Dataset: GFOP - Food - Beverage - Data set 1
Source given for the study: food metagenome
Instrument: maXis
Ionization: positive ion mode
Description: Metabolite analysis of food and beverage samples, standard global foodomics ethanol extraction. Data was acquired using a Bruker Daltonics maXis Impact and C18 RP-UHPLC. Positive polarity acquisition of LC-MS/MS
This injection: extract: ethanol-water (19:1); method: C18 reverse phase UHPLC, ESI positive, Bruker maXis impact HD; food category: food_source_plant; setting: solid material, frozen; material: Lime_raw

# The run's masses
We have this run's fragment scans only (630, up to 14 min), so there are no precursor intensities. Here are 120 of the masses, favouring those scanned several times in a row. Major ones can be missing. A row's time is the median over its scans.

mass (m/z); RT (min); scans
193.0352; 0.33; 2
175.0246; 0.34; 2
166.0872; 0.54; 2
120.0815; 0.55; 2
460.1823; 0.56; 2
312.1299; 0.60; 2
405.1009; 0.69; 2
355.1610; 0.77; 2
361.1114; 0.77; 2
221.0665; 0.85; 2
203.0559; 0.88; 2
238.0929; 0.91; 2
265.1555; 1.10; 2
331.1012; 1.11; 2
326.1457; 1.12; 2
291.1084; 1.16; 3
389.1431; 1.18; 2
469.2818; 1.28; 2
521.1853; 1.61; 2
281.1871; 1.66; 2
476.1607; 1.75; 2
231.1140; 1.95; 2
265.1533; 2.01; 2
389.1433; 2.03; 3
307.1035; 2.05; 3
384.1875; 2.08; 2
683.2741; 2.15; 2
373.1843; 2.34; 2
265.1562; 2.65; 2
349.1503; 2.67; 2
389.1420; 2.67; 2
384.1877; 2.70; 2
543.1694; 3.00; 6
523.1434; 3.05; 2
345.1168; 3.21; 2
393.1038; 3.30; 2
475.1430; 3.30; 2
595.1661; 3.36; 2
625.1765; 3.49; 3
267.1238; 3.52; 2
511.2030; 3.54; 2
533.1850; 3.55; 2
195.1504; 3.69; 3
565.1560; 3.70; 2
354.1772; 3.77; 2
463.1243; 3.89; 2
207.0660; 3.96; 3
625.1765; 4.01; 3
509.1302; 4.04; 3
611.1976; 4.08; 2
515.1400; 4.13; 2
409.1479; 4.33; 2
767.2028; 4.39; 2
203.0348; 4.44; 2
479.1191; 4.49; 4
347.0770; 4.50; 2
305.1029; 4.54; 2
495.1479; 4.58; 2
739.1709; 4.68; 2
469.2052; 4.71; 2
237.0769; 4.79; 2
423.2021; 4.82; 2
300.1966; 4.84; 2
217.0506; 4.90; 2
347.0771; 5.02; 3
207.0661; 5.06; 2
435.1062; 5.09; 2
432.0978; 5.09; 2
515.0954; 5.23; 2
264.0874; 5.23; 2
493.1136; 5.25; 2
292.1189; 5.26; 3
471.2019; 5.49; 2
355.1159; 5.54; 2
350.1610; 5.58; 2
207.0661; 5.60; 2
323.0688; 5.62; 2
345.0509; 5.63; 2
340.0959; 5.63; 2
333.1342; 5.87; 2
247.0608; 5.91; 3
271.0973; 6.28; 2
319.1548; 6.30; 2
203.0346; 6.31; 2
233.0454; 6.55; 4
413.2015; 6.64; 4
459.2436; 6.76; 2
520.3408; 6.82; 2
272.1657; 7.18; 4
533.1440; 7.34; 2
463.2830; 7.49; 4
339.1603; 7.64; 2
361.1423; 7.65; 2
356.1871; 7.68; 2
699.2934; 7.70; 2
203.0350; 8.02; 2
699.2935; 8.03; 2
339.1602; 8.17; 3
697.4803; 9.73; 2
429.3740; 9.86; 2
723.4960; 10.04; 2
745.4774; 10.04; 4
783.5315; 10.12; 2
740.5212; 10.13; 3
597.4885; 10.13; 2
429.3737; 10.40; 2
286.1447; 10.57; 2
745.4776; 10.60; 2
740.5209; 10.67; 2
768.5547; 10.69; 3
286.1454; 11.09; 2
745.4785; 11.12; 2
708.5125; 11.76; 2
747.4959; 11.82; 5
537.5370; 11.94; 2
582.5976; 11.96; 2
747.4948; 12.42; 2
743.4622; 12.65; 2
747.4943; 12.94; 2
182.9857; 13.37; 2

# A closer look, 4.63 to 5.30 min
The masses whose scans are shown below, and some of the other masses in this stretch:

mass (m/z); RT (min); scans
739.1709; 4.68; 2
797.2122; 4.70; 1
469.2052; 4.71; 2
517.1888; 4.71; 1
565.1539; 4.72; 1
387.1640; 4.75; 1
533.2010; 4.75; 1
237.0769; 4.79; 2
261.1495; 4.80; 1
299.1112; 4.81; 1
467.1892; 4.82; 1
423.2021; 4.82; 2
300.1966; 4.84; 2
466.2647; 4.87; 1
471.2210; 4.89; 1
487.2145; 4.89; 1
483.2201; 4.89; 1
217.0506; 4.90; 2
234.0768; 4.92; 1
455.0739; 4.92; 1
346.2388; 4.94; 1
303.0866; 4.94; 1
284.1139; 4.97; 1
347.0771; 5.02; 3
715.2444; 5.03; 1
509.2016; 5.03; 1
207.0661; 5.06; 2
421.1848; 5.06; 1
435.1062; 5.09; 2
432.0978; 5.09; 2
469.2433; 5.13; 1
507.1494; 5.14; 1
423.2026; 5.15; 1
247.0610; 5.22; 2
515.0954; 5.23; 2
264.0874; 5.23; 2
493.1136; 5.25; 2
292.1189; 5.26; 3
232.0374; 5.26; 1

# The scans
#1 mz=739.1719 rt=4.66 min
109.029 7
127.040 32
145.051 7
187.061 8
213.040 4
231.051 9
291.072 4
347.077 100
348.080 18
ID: Ion formula C32H35O20+; adduct and structure open.
Peak formulas, by exact mass:
  m/z 109.029 C6H5O2+
  m/z 127.040 C6H7O3+
  m/z 145.051 C6H9O4+
  m/z 187.061 C8H11O5+
  m/z 213.040 C9H9O6+
  m/z 231.051 C9H11O7+
  m/z 291.072 C11H15O9+
  m/z 347.077 C17H15O8+

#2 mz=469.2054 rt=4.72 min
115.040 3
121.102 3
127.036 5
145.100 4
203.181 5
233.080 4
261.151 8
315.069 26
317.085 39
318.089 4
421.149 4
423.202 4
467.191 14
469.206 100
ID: Best ion formula, uncertain: C21H34NaO10+.
Peak formulas, by exact mass:
  m/z 115.040 C5H7O3+
  m/z 121.102 C9H13+
  m/z 127.036 C4H8NaO3+
  m/z 203.181 C15H23+
  m/z 233.080 C11H14NaO4+
  m/z 261.151 C16H21O3+
  m/z 315.069 C11H16NaO9+ (C10H18O lost)
  m/z 317.085 C11H18NaO9+ (C10H16O lost)
  m/z 423.202 C20H32NaO8+ (CH2O2 lost)
  m/z 469.206 C21H34NaO10+ precursor

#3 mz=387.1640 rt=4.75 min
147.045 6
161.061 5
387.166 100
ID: Best ion formula, uncertain: C18H27O9+. This scan alone may not settle the call.
Peak formulas, by exact mass:
  m/z 147.045 C9H7O2+
  m/z 161.061 C10H9O2+
  m/z 387.166 C18H27O9+ precursor

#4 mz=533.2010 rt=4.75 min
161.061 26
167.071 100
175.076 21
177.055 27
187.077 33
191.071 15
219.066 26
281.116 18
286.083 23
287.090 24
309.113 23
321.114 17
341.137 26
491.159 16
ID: No formula scored well. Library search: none. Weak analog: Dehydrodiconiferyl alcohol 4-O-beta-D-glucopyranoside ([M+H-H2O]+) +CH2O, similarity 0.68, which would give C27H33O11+.

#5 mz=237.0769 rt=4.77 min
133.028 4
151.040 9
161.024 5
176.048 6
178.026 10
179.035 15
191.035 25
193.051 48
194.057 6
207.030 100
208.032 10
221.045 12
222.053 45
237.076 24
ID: Likely formula C12H12O5 ([M+H]+, ion C12H13O5+).
Ranked candidates for C12H12O5 [M+H]+:
  5,7,8-Trimethoxycoumarin, COc1cc(OC)c2ccc(=O)oc2c1OC 26%
  5,6,7-Trimethoxycoumarin, COc1cc2oc(=O)ccc2c(OC)c1OC 14%
  5,6,7-trimethoxyisochromen-1-one, COc1cc2c(=O)occc2c(OC)c1OC 3%
  other 57%
Peak formulas, by exact mass:
  m/z 133.028 C8H5O2+ (C4H8O3 lost)
  m/z 151.040 C8H7O3+ (C4H6O2 lost)
  m/z 161.024 C9H5O3+ (C3H8O2 lost)
  m/z 179.035 C9H7O4+ (C3H6O lost)
  m/z 191.035 C10H7O4+ (C2H6O lost)
  m/z 193.051 C10H9O4+ (C2H4O lost)
  m/z 207.030 C10H7O5+ (C2H6 lost)
  m/z 221.045 C11H9O5+ (CH4 lost)
  m/z 222.053 C11H10O5+•
  m/z 237.076 C12H13O5+ precursor

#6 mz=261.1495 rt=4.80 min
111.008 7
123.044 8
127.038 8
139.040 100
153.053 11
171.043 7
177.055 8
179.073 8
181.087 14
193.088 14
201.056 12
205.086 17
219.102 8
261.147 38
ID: Likely formula C16H20O3 ([M+H]+, ion C16H21O3+).
Ranked candidates for C16H20O3 [M+H]+:
  C=C(C)C1CCC(C)=CC1c1c(O)cc(O)cc1O 27%
  CC1=CC2c3c(O)cc(O)cc3OC(C)(C)C2CC1 14%
  CC12CCC3C1C(c1c(O)cc(O)cc1O2)C3(C)C 9%
  CC12CCC3C(C1)c1c(cc(O)cc1OC3(C)C)O2 6%
  6,9,9-trimethyl-5,6,7,8-tetrahydroxanthene-1,3-diol, CC1CCC2=C(C1)Oc1cc(O)cc(O)c1C2(C)C 4%
  other 40%
Peak formulas, by exact mass:
  m/z 111.008 C5H3O3+ (C11H18 lost)
  m/z 139.040 C7H7O3+ (C9H14 lost)
  m/z 177.055 C10H9O3+ (C6H12 lost)
  m/z 181.087 C10H13O3+ (C6H8 lost)
  m/z 193.088 C11H13O3+ (C5H8 lost)
  m/z 219.102 C13H15O3+ (C3H6 lost)
  m/z 261.147 C16H21O3+ precursor

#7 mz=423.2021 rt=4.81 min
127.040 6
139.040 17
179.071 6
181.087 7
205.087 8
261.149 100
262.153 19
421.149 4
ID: Ion formula C22H31O8+; adduct and structure open.
Peak formulas, by exact mass:
  m/z 127.040 C6H7O3+
  m/z 139.040 C7H7O3+
  m/z 179.071 C10H11O3+
  m/z 181.087 C10H13O3+
  m/z 205.087 C12H13O3+
  m/z 261.149 C16H21O3+ (C6H10O5 lost)

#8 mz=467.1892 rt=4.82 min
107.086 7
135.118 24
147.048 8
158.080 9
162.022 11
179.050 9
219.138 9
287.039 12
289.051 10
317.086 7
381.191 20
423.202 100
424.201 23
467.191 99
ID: Losses from the precursor: CO2 to 423.202. Low-mass fragments fit 135.118 C10H15+, 107.086 C8H11+. No formula scored well. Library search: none.

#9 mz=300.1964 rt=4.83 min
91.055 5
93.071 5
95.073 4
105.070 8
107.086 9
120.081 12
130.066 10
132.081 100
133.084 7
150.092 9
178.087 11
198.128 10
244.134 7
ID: Likely formula C19H25NO2 ([M+H]+, ion C19H26NO2+). Likely class: Carboxylic acids and derivatives.
Ranked candidates for C19H25NO2 [M+H]+:
  CC1=C(CNC(Cc2ccccc2)C(=O)O)C(C)(C)CC=C1 29%
  other 71%
Peak formulas, by exact mass:
  m/z 91.055 C7H7+
  m/z 105.070 C8H9+ (C11H17NO2 lost)
  m/z 107.086 C8H11+ (C11H15NO2 lost)
  m/z 120.081 C8H10N+ (C11H16O2 lost)
  m/z 130.066 C9H8N+ (C10H18O2 lost)
  m/z 132.081 C9H10N+ (C10H16O2 lost)
  m/z 150.092 C9H12NO+ (C10H14O lost)
  m/z 178.087 C10H12NO2+ (C9H14 lost)
  m/z 198.128 C14H16N+ (C5H10O2 lost)
  m/z 244.134 C15H18NO2+ (C4H8 lost)

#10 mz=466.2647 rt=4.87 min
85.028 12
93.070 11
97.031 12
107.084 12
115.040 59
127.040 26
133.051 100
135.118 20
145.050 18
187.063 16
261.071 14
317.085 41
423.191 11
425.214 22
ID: [M+NH4]+ of C21H36O10; a weak lead is CC1(C)C2CCC(COC3OC(COC4OCC(O)(CO)C4O)C(O)C(O)C3O)C1C2 or something close to it. Likely class: Prenol lipids.
Ranked candidates for C21H36O10 [M+NH4]+:
  Acuminoside, CC(C)=CCCC(C)=CCOC1OC(COC2OCC(O)(CO)C2O)C(O)C(O)C1O 11%
  CC1(C)C2CCC(COC3OC(COC4OCC(O)(CO)C4O)C(O)C(O)C3O)C1C2 11%
  CC1=CCC(CCOC2OC(COC3OCC(O)(CO)C3O)C(O)C(O)C2O)C1(C)C 5%
  CC1(C)C2CCC1(C)C(OC1OC(COC3OCC(O)(CO)C3O)C(O)C(O)C1O)C2 4%
  other 69%
Peak formulas, by exact mass:
  m/z 93.070 C7H9+
  m/z 115.040 C5H7O3+
  m/z 127.040 C6H7O3+
  m/z 133.051 C5H9O4+
  m/z 135.118 C10H15+
  m/z 145.050 C6H9O4+
  m/z 187.063 C11H9NO2+•

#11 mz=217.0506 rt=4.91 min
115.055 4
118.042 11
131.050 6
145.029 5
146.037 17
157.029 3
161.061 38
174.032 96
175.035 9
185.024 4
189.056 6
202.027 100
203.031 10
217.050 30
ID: Ion formula C12H9O4+; adduct and structure open.
Peak formulas, by exact mass:
  m/z 118.042 C8H6O+•
  m/z 131.050 C9H7O+ (C3H2O3 lost)
  m/z 145.029 C9H5O2+ (C3H4O2 lost)
  m/z 146.037 C9H6O2+•
  m/z 161.061 C10H9O2+ (C2O2 lost)
  m/z 174.032 C10H6O3+•
  m/z 189.056 C11H9O3+ (CO lost)
  m/z 202.027 C11H6O4+•
  m/z 217.050 C12H9O4+ precursor

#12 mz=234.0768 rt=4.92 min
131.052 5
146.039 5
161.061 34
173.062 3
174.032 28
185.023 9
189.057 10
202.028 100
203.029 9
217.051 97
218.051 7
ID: [M+NH4]+ of methoxsalen (C12H8O4); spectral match. COc1c2occc2cc2ccc(=O)oc12.
Peak formulas, by exact mass:
  m/z 161.061 C10H9O2+ (C2H3NO2 lost)
  m/z 174.032 C10H6O3+•
  m/z 189.057 C11H9O3+ (CH3NO lost)
  m/z 202.028 C11H6O4+•
  m/z 217.051 C12H9O4+ (NH3 lost)

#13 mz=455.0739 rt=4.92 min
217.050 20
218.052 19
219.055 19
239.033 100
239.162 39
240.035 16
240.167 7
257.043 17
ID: Comes out with scan 12, and together they fit one molecule, C12H8O4, as [M+NH4]+ there and [2M+Na]+ here. So this ion is probably C24H16NaO8+.
Peak formulas, by exact mass:
  m/z 217.050 C12H9O4+
  m/z 239.033 C12H8NaO4+
  m/z 257.043 C12H10NaO5+ (C12H6O3 lost)

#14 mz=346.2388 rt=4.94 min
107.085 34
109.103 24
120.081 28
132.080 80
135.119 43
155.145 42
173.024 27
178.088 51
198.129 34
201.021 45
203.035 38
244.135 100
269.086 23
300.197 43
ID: Best ion formula, uncertain: C21H32NO3+.
Peak formulas, by exact mass:
  m/z 109.103 C8H13+
  m/z 120.081 C8H10N+
  m/z 132.080 C9H10N+
  m/z 155.145 C10H19O+ (C11H13NO2 lost)
  m/z 198.129 C14H16N+ (C7H16O3 lost)
  m/z 244.135 C15H18NO2+ (C6H14O lost)
  m/z 300.197 C19H26NO2+ (C2H6O lost)

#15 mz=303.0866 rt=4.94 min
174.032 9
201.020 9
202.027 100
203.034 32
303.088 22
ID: Likely formula C16H14O6 ([M+H]+, ion C16H15O6+). Likely class: Coumarins and derivatives.
Ranked candidates for C16H14O6 [M+H]+:
  ethyl 2-(7-oxofuro[3,2-g]chromen-4-yl)oxypropanoate, CCOC(=O)C(C)Oc1c2ccoc2cc2oc(=O)ccc12 10%
  CC(C)(O)C(=O)COc1c2ccoc2cc2oc(=O)ccc12 (in silico) 7%
  methyl 2-(7-oxofuro[3,2-g]chromen-4-yl)oxybutanoate, CCC(Oc1c2ccoc2cc2oc(=O)ccc12)C(=O)OC 4%
  other 79%
Peak formulas, by exact mass:
  m/z 202.027 C11H6O4+•
  m/z 303.088 C16H15O6+ precursor

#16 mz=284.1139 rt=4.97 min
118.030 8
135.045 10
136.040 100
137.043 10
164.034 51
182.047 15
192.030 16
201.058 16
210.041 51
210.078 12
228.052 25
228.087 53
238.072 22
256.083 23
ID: Likely formula C13H17NO6 ([M+H]+, ion C13H18NO6+).
Peak formulas, by exact mass:
  m/z 118.030 C7H4NO+ (C6H14O5 lost)
  m/z 135.045 C8H7O2+ (C5H11NO4 lost)
  m/z 136.040 C7H6NO2+ (C6H12O4 lost)
  m/z 164.034 C8H6NO3+ (C5H12O3 lost)
  m/z 210.041 C9H8NO5+ (C4H10O lost)
  m/z 210.078 C10H12NO4+ (C3H6O2 lost)
  m/z 228.052 C9H10NO6+ (C4H8 lost)
  m/z 228.087 C10H14NO5+ (C3H4O lost)
  m/z 238.072 C11H12NO5+ (C2H6O lost)
  m/z 256.083 C11H14NO6+ (C2H4 lost)

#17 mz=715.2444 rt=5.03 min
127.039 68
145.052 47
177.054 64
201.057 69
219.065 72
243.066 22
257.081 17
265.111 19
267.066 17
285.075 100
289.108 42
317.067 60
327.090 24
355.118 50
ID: No formula scored well. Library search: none.

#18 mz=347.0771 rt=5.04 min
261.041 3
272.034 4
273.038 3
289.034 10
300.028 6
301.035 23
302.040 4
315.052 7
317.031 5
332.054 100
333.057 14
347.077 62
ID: Tentative: Limocitrin (C17H14O8, [M+H]+), COc1cc(-c2oc3c(OC)c(O)cc(O)c3c(=O)c2O)ccc1O, or a close isomer.
Peak formulas, by exact mass:
  m/z 301.035 C15H9O7+ (C2H6O lost)
  m/z 315.052 C16H11O7+ (CH4O lost)
  m/z 317.031 C15H9O8+ (C2H6 lost)
  m/z 332.054 C16H12O8+•
  m/z 347.077 C17H15O8+ precursor

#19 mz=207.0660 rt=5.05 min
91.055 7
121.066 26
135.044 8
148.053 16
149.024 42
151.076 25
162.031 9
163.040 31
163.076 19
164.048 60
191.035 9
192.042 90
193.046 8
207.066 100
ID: [M+H]+ of Citropten (C11H10O4); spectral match. COc1cc(OC)c2ccc(=O)oc2c1.
Peak formulas, by exact mass:
  m/z 121.066 C8H9O+ (C3H2O3 lost)
  m/z 135.044 C8H7O2+ (C3H4O2 lost)
  m/z 148.053 C9H8O2+•
  m/z 149.024 C8H5O3+ (C3H6O lost)
  m/z 151.076 C9H11O2+ (C2O2 lost)
  m/z 162.031 C9H6O3+•
  m/z 163.040 C9H7O3+ (C2H4O lost)
  m/z 163.076 C10H11O2+ (CO2 lost)
  m/z 164.048 C9H8O3+•
  m/z 191.035 C10H7O4+ (CH4 lost)
  m/z 192.042 C10H8O4+•
  m/z 207.066 C11H11O4+ precursor

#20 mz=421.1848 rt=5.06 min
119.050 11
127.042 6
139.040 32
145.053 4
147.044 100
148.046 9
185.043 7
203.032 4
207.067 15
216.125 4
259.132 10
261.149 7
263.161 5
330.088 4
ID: No formula scored well. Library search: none.

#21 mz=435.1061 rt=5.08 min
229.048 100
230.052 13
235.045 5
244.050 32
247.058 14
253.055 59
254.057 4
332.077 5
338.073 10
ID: Comes out with scan 19, and together they fit one molecule, C11H10O4, as [M+H]+ there and [2M+Na]+ here. So this ion is probably C22H20NaO8+.
Peak formulas, by exact mass:
  m/z 229.048 C11H10NaO4+
  m/z 244.050 C15H9NaO2+•
  m/z 247.058 C11H12NaO5+ (C11H8O3 lost)

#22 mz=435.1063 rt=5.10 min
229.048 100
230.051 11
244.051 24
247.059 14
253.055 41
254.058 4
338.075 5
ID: Elutes with scan 19, and together they fit one molecule, C11H10O4, as [M+H]+ there and [2M+Na]+ here. The ion is then C22H20NaO8+.
Peak formulas, by exact mass:
  m/z 229.048 C11H10NaO4+
  m/z 244.051 C15H9NaO2+•
  m/z 247.059 C11H12NaO5+ (C11H8O3 lost)

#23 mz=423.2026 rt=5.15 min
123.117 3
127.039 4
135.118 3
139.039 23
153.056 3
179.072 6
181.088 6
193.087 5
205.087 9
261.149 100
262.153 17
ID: Ion formula C22H31O8+; adduct and structure open.
Peak formulas, by exact mass:
  m/z 127.039 C6H7O3+
  m/z 139.039 C7H7O3+
  m/z 179.072 C10H11O3+
  m/z 181.088 C10H13O3+
  m/z 193.087 C11H13O3+
  m/z 205.087 C12H13O3+
  m/z 261.149 C16H21O3+ (C6H10O5 lost)

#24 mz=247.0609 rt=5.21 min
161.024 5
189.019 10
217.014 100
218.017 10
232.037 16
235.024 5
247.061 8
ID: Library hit: Isopimpinellin; C13H10O5; [M+H]+; COc1c2ccoc2c(OC)c2oc(=O)ccc12.
Peak formulas, by exact mass:
  m/z 161.024 C9H5O3+ (C4H6O2 lost)
  m/z 232.037 C12H8O5+•
  m/z 247.061 C13H11O5+ precursor

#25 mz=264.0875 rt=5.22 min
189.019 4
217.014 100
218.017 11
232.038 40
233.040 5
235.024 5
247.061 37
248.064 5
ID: Appears at about the same time as scan 24, and together they fit one molecule, C13H10O5, as [M+H]+ there and [M+NH4]+ here. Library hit: Isopimpinellin; C13H10O5; [M+NH4]+; COc1c2ccoc2c(OC)c2oc(=O)ccc12.
Peak formulas, by exact mass:
  m/z 232.038 C12H8O5+•
  m/z 247.061 C13H11O5+ (NH3 lost)

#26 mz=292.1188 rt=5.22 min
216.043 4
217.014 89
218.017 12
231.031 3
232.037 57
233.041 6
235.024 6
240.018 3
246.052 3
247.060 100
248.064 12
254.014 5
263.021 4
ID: Best ion formula, uncertain: C15H18NO5+.
Ranked candidates for C15H14O5 [M+NH4]+:
  4-ethoxy-9-methoxy-7-methylfuro[3,2-g]chromen-5-one, CCOc1c2ccoc2c(OC)c2oc(C)cc(=O)c12 8%
  5,8-Diethoxypsoralen, CCOc1c2ccoc2c(OCC)c2oc(=O)ccc12 6%
  9-ethoxy-4-methoxy-7-methylfuro[3,2-g]chromen-5-one, CCOc1c2occc2c(OC)c2c(=O)cc(C)oc12 4%
  other 82%
Peak formulas, by exact mass:
  m/z 232.037 C12H8O5+•
  m/z 247.060 C13H11O5+ (C2H7N lost)

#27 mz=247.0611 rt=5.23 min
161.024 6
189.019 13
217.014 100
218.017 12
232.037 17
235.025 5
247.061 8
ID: Neutral formula C13H10O5 ([M+H]+); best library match Isopimpinellin, SMILES COc1c2ccoc2c(OC)c2oc(=O)ccc12.
Peak formulas, by exact mass:
  m/z 161.024 C9H5O3+ (C4H6O2 lost)
  m/z 232.037 C12H8O5+•
  m/z 247.061 C13H11O5+ precursor

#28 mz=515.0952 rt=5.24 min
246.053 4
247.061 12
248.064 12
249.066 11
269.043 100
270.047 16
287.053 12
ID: Comes out with scan 24, and together they fit one molecule, C13H10O5, as [M+H]+ there and [2M+Na]+ here. So this ion is probably C26H20NaO10+.
Peak formulas, by exact mass:
  m/z 247.061 C13H11O5+
  m/z 269.043 C13H10NaO5+
  m/z 287.053 C13H12NaO6+

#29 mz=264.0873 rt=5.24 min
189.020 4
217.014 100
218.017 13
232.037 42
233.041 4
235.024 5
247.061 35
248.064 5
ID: Elutes with scan 24, and together they fit one molecule, C13H10O5, as [M+H]+ there and [M+NH4]+ here. Isopimpinellin, C13H10O5, [M+NH4]+, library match (level 2). SMILES COc1c2ccoc2c(OC)c2oc(=O)ccc12.
Peak formulas, by exact mass:
  m/z 232.037 C12H8O5+•
  m/z 247.061 C13H11O5+ (NH3 lost)

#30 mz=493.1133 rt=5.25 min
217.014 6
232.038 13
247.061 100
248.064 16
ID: Elutes with scan 24, and the two masses fit one molecule, C13H10O5, as [M+H]+ there and [2M+H]+ here. That would make the ion C26H21O10+.
Peak formulas, by exact mass:
  m/z 232.038 C12H8O5+•
  m/z 247.061 C13H11O5+

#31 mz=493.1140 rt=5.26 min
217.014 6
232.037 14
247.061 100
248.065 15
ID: Appears at about the same time as scan 24, and together they fit one molecule, C13H10O5, as [M+H]+ there and [2M+H]+ here. So this ion is probably C26H21O10+.
Peak formulas, by exact mass:
  m/z 232.037 C12H8O5+•
  m/z 247.061 C13H11O5+

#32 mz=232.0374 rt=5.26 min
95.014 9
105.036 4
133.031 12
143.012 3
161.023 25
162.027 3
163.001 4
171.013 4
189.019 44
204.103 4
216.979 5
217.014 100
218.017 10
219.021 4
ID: Low-mass fragments fit 95.014 C5H3O2+. Formula candidates: C8H11NO5P+ 0.54. Top candidate: [M+H]+ of C8H10NO5P. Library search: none.

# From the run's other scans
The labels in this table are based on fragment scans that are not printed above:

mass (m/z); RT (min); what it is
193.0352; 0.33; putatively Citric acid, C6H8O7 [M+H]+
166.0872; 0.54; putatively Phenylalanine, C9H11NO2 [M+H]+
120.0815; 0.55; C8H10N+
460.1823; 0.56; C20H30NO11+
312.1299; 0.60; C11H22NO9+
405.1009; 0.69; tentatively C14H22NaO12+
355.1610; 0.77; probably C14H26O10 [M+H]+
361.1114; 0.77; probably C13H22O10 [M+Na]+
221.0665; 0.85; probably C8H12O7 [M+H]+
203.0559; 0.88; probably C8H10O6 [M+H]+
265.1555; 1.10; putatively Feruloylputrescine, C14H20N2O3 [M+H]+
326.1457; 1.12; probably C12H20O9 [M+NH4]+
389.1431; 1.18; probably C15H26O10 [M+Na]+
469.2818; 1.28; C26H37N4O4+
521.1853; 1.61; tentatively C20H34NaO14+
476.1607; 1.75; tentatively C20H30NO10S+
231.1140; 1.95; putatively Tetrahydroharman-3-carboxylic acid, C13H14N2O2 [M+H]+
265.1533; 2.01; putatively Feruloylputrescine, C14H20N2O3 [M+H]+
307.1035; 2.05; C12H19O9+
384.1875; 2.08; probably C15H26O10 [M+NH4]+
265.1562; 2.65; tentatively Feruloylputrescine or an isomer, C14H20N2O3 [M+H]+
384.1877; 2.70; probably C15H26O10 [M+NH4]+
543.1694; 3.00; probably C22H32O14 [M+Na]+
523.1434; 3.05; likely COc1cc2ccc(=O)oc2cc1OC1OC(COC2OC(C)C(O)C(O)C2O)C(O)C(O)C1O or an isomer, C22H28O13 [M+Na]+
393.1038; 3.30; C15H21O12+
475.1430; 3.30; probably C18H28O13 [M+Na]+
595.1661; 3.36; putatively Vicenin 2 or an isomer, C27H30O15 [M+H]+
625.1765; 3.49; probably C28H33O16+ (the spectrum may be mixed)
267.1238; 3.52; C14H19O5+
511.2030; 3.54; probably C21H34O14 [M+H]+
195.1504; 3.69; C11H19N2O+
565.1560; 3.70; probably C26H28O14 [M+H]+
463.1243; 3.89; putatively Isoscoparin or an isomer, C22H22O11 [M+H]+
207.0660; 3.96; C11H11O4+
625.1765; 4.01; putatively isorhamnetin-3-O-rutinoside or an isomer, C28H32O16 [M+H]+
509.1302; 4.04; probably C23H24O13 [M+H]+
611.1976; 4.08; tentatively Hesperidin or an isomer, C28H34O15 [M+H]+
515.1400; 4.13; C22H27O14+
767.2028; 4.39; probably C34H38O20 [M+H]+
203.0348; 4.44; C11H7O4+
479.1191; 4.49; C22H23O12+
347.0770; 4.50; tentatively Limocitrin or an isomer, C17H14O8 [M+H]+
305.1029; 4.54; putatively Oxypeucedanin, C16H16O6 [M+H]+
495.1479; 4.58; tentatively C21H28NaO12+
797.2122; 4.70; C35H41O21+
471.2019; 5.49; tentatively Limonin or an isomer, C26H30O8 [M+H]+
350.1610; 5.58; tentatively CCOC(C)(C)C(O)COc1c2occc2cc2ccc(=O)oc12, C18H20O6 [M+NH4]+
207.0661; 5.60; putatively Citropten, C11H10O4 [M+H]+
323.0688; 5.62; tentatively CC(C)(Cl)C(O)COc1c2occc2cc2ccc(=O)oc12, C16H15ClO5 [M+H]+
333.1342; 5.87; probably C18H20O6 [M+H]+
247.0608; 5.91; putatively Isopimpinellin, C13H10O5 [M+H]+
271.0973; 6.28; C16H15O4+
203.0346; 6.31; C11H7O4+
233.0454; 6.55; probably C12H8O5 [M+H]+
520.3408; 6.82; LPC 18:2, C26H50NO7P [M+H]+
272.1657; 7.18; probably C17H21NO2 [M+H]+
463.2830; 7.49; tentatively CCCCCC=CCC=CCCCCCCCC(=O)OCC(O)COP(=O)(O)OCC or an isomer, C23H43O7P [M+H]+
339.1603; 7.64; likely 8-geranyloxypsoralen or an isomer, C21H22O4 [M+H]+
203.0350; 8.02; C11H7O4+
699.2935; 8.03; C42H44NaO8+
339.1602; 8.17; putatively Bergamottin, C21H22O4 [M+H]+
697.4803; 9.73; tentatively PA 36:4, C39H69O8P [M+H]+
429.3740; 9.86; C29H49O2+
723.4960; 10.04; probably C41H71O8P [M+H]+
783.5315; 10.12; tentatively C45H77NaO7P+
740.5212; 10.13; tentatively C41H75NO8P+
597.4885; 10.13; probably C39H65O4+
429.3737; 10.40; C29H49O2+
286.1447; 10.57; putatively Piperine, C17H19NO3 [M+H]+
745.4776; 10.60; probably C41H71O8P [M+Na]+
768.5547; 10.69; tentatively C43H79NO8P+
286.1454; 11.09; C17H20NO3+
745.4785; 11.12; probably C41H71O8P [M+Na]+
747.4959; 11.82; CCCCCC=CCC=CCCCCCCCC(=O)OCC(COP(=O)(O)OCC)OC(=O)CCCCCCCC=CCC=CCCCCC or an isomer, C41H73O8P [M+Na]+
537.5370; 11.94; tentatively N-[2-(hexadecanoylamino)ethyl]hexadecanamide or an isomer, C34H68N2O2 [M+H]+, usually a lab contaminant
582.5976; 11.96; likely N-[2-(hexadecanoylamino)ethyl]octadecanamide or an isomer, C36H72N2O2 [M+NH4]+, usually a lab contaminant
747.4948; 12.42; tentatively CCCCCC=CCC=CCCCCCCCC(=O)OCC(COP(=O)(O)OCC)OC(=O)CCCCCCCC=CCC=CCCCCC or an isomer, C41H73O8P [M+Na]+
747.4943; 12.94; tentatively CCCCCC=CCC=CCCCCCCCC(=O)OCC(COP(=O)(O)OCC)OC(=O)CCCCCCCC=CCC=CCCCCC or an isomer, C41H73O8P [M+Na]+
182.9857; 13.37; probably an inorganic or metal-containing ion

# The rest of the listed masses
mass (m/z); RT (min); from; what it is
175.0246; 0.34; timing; probably [M+H-H2O]+ of the molecule that gives 193.0352 (putatively Citric acid)
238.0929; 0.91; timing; probably [M+NH4]+ of the molecule that gives 221.0665 (C8H12O7)
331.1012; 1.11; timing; probably [M+Na]+ of the molecule that gives 326.1457 (C12H20O9)
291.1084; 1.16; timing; probably [M+H-H2O]+ of the molecule that gives 326.1457 (C12H20O9)
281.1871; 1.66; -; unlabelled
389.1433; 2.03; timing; probably [M+Na]+ of the molecule that gives 384.1875 (C15H26O10)
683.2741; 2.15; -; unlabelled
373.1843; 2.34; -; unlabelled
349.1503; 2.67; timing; probably [M+H-H2O]+ of the molecule that gives 384.1877 (C15H26O10)
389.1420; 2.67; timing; probably [M+Na]+ of the molecule that gives 384.1877 (C15H26O10)
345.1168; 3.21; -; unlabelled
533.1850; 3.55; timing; probably [M+Na]+ of the molecule that gives 511.2030 (C21H34O14)
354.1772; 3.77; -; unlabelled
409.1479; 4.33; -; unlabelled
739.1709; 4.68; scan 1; C32H35O20+
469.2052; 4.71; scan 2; tentatively C21H34NaO10+
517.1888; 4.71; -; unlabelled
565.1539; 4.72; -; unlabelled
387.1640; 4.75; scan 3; tentatively C18H27O9+
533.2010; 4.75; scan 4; unlabelled
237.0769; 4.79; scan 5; probably C12H12O5 [M+H]+
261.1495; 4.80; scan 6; probably C16H20O3 [M+H]+
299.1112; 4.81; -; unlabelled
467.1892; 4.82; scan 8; unlabelled
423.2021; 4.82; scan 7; C22H31O8+
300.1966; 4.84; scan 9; probably C19H25NO2 [M+H]+
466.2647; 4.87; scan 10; tentatively CC1(C)C2CCC(COC3OC(COC4OCC(O)(CO)C4O)C(O)C(O)C3O)C1C2 or an isomer, C21H36O10 [M+NH4]+
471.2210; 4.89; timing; probably [M+Na]+ of the molecule that gives 466.2647 (C21H36O10)
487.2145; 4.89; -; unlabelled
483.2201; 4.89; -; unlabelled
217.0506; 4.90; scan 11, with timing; probably [M+H]+ of the molecule that gives 234.0768 (putatively methoxsalen)
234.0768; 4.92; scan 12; putatively methoxsalen, C12H8O4 [M+NH4]+
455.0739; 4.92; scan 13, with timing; probably [2M+Na]+ of the molecule that gives 234.0768 (putatively methoxsalen)
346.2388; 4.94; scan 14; tentatively C21H32NO3+
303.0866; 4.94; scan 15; probably C16H14O6 [M+H]+
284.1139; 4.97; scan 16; probably C13H17NO6 [M+H]+
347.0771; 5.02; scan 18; tentatively Limocitrin or an isomer, C17H14O8 [M+H]+
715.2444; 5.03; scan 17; unlabelled
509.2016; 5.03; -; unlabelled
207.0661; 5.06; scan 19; putatively Citropten, C11H10O4 [M+H]+
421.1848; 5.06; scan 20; unlabelled
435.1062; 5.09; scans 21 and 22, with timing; probably [2M+Na]+ of the molecule that gives 207.0661 (putatively Citropten)
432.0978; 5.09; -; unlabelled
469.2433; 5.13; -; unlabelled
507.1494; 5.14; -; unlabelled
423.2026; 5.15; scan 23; C22H31O8+
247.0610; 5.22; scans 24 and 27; putatively Isopimpinellin, C13H10O5 [M+H]+
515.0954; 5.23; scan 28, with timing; probably [2M+Na]+ of the molecule that gives 247.0610 (putatively Isopimpinellin)
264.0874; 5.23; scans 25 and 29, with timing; probably [M+NH4]+ of the molecule that gives 247.0610 (putatively Isopimpinellin)
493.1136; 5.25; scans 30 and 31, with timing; probably [2M+H]+ of the molecule that gives 247.0610 (putatively Isopimpinellin)
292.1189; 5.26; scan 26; tentatively C15H18NO5+
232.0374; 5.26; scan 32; unlabelled
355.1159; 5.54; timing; probably [M+Na]+ of the molecule that gives 350.1610 (tentatively CCOC(C)(C)C(O)COc1c2occc2cc2ccc(=O)oc12)
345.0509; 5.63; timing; probably [M+Na]+ of the molecule that gives 323.0688 (tentatively CC(C)(Cl)C(O)COc1c2occc2cc2ccc(=O)oc12)
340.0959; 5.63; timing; probably [M+NH4]+ of the molecule that gives 323.0688 (tentatively CC(C)(Cl)C(O)COc1c2occc2cc2ccc(=O)oc12)
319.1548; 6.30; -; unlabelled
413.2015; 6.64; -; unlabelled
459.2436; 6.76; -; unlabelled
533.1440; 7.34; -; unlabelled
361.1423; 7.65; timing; probably [M+Na]+ of the molecule that gives 339.1603 (likely 8-geranyloxypsoralen or an isomer)
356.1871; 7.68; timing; probably [M+NH4]+ of the molecule that gives 339.1603 (likely 8-geranyloxypsoralen or an isomer)
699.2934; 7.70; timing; probably [2M+Na]+ of the molecule that gives 339.1603 (likely 8-geranyloxypsoralen or an isomer)
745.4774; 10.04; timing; probably [M+Na]+ of the molecule that gives 723.4960 (C41H71O8P)
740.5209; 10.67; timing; probably [M+NH4]+ of the molecule that gives 745.4776 (C41H71O8P)
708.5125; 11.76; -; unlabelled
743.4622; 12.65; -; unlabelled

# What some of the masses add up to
- At 0.33 min, 2 masses probably come from one molecule, putatively Citric acid (C6H8O7): 193.0352 [M+H]+ and 175.0246 [M+H-H2O]+.
- At 0.85 min, 2 masses probably come from one molecule, C8H12O7: 221.0665 [M+H]+ and 238.0929 [M+NH4]+.
- At 1.12 min, 3 masses probably come from one molecule, C12H20O9: 326.1457 [M+NH4]+, 331.1012 [M+Na]+ and 291.1084 [M+H-H2O]+.
- At 2.08 min, 2 masses probably come from one molecule, C15H26O10: 384.1875 [M+NH4]+ and 389.1433 [M+Na]+.
- At 2.70 min, 3 masses probably come from one molecule, C15H26O10: 384.1877 [M+NH4]+, 389.1420 [M+Na]+ and 349.1503 [M+H-H2O]+.
- At 3.54 min, 2 masses probably come from one molecule, C21H34O14: 511.2030 [M+H]+ and 533.1850 [M+Na]+.
- At 4.87 min, 2 masses probably come from one molecule, tentatively CC1(C)C2CCC(COC3OC(COC4OCC(O)(CO)C4O)C(O)C(O)C3O)C1C2 or an isomer (C21H36O10): 466.2647 [M+NH4]+ and 471.2210 [M+Na]+.
- At 4.92 min, 3 masses probably come from one molecule, putatively methoxsalen (C12H8O4): 234.0768 [M+NH4]+, 217.0506 [M+H]+ and 455.0739 [2M+Na]+.
- At 5.06 min, 2 masses probably come from one molecule, putatively Citropten (C11H10O4): 207.0661 [M+H]+ and 435.1062 [2M+Na]+.
- At 5.22 min, 4 masses probably come from one molecule, putatively Isopimpinellin (C13H10O5): 247.0610 [M+H]+, 264.0874 [M+NH4]+, 493.1136 [2M+H]+ and 515.0954 [2M+Na]+.
- At 5.58 min, 2 masses probably come from one molecule, tentatively CCOC(C)(C)C(O)COc1c2occc2cc2ccc(=O)oc12 (C18H20O6): 350.1610 [M+NH4]+ and 355.1159 [M+Na]+.
- At 5.62 min, 3 masses probably come from one molecule, tentatively CC(C)(Cl)C(O)COc1c2occc2cc2ccc(=O)oc12 (C16H15ClO5): 323.0688 [M+H]+, 345.0509 [M+Na]+ and 340.0959 [M+NH4]+.
- At 7.64 min, 4 masses probably come from one molecule, likely 8-geranyloxypsoralen or an isomer (C21H22O4): 339.1603 [M+H]+, 361.1423 [M+Na]+, 356.1871 [M+NH4]+ and 699.2934 [2M+Na]+.
- At 10.04 min, 2 masses probably come from one molecule, C41H71O8P: 723.4960 [M+H]+ and 745.4774 [M+Na]+.
- At 10.60 min, 2 masses probably come from one molecule, C41H71O8P: 745.4776 [M+Na]+ and 740.5209 [M+NH4]+.